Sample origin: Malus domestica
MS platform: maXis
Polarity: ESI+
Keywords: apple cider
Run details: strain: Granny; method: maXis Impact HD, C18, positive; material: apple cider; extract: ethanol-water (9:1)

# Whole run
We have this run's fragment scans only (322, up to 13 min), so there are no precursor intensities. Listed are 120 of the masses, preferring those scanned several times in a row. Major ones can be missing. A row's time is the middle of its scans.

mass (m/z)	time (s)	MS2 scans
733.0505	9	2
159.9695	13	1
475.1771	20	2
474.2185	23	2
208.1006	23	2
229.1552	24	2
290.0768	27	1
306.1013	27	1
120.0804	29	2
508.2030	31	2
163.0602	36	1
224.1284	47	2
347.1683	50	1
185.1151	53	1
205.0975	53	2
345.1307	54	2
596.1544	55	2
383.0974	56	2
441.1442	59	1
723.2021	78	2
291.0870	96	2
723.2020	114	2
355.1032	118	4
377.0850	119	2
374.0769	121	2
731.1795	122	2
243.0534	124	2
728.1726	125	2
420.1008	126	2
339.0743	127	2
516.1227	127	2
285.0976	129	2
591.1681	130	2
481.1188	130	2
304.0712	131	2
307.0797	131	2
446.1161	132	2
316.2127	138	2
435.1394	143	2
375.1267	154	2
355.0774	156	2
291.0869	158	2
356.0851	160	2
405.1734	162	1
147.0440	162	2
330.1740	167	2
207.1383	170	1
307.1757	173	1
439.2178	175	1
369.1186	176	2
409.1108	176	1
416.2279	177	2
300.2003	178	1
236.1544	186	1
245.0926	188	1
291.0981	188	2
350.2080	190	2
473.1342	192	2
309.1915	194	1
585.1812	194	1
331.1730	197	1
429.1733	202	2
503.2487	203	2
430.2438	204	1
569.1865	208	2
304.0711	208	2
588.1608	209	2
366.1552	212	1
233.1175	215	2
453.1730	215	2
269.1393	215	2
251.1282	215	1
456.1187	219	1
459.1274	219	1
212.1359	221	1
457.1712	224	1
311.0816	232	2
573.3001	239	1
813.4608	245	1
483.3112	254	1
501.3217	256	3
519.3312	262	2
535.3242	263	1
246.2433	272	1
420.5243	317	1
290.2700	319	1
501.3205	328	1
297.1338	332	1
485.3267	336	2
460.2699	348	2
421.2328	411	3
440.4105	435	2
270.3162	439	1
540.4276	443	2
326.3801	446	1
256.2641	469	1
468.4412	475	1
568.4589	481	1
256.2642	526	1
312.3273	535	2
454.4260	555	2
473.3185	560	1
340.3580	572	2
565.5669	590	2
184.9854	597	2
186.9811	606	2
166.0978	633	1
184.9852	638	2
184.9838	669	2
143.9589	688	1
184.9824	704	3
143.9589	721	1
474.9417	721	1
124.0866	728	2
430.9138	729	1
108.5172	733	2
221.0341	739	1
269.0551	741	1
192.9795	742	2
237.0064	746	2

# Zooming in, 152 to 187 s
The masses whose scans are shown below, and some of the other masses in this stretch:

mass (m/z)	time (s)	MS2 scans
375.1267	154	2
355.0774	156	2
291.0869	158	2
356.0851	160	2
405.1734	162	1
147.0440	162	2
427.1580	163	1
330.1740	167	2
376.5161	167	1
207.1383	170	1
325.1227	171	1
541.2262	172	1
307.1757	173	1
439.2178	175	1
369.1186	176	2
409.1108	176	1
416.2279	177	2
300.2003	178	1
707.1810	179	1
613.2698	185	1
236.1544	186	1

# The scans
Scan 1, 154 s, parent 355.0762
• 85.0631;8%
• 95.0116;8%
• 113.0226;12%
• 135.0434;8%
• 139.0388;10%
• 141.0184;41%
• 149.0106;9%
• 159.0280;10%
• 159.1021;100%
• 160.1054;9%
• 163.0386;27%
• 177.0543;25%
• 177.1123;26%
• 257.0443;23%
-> Low-mass fragments fit 141.0184 C6H5O4+, 139.0388 C7H7O3+, 113.0226 C5H5O3+.

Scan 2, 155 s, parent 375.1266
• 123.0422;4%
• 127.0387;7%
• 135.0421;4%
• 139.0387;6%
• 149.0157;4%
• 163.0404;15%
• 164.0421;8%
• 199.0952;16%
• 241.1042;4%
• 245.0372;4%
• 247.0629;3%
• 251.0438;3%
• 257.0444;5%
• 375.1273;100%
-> Ion formula probably C14H24NaO10+. A better scan would help confirm this.

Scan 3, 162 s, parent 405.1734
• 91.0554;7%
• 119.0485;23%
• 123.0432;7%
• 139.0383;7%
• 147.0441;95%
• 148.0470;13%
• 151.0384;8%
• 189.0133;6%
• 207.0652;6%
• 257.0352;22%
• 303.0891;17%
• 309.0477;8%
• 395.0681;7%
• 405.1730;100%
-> Low-mass fragments fit 139.0383 C7H7O3+, 119.0485 C8H7O+.

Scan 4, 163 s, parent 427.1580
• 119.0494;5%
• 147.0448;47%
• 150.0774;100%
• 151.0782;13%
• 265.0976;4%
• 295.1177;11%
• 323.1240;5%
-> Ion formula probably C16H23N6O8+. Confidence 0.62.
Assigned peaks: 150.0774: C6H8N5+; 119.0494: C8H7O+
Possible structures for C16H22N6O8 [M+H]+ (probability): CC(O)C(NC(=O)N(C)c1ncnc2c1ncn2C1OC(CO)C(O)C1O)C(=O)O, p=49%; other, p=51%

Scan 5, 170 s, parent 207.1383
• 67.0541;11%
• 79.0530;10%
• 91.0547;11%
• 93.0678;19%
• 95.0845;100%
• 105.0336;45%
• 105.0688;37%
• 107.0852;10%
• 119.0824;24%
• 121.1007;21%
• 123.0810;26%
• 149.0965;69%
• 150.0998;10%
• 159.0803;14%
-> Composition C13H19O2+; not identified further. A better scan would help confirm this. Confidence 0.98.
Assigned peaks: 159.0803: C11H11O+; 149.0965: C10H13O+ loss of C3H6O; 123.0810: C8H11O+ loss of C5H8O; 121.1007: C9H13+ loss of C4H6O2; 107.0852: C8H11+; 105.0688: C8H9+; 105.0336: C7H5O+; 95.0845: C7H11+; 91.0547: C7H7+; 67.0541: C5H7+
Possible structures for C13H18O2 [M+H]+ (probability): 4-Oxo-b-ionone, CC(=O)C=CC1=C(C)C(=O)CCC1(C)C, p=7%; 3,5,5-trimethyl-4-[(E)-3-oxobut-1-enyl]cyclohex-2-en-1-one, CC(=O)C=CC1C(C)=CC(=O)CC1(C)C, p=4%; other, p=89%

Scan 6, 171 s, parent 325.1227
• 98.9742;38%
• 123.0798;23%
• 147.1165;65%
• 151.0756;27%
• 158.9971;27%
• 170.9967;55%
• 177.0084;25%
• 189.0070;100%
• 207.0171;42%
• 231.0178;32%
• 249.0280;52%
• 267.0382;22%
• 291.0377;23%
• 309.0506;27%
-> Likely metal adduct ion. Confidence 0.55.

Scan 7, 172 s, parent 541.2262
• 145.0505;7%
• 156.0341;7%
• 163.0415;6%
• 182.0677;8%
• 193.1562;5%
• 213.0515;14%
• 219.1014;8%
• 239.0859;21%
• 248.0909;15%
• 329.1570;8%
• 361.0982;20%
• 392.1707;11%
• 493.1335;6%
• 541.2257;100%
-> Ion formula probably C24H38NaO12+. A better scan would help confirm this.

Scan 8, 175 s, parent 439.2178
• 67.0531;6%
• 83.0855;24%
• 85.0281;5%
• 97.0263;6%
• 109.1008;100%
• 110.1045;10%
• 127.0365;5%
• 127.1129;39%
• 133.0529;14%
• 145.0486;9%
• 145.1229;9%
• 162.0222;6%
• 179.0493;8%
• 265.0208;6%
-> Low-mass fragments fit 109.1008 C8H13+, 85.0281 C4H5O2+, 83.0855 C6H11+.

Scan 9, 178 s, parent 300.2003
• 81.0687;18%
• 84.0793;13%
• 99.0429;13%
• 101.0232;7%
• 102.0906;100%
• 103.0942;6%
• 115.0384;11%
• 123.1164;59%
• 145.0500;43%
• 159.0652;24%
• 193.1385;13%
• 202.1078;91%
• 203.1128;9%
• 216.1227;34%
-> Likely magnesium adduct ion: MgC12H31NO4Na+. Confidence 0.56.

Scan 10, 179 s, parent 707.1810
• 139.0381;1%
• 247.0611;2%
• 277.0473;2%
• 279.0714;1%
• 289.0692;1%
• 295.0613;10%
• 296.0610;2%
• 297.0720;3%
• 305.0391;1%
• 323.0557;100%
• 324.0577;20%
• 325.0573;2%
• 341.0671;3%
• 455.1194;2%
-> Ion formula probably C32H35O18+.

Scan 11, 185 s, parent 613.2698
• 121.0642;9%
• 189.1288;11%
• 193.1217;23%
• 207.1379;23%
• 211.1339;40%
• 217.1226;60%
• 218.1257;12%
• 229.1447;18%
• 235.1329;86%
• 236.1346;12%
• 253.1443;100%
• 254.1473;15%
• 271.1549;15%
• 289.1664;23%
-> Ion formula probably C26H45O16+. This ion alone may not settle the call.

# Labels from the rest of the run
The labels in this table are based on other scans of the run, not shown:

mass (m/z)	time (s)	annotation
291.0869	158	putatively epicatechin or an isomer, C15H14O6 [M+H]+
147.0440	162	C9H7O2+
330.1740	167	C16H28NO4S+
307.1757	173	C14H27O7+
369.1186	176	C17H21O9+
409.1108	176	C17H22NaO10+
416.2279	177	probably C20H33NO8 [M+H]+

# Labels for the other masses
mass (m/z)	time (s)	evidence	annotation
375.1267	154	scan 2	tentatively C14H24NaO10+
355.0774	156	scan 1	not assigned
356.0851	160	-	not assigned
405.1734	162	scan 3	not assigned
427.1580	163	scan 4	tentatively C16H23N6O8+
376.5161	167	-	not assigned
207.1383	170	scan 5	probably C13H19O2+
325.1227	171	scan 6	probably a metal adduct ion
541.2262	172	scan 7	tentatively C24H38NaO12+
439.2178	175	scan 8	not assigned
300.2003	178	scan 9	probably a magnesium adduct ion
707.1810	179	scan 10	tentatively C32H35O18+
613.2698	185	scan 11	tentatively C26H45O16+
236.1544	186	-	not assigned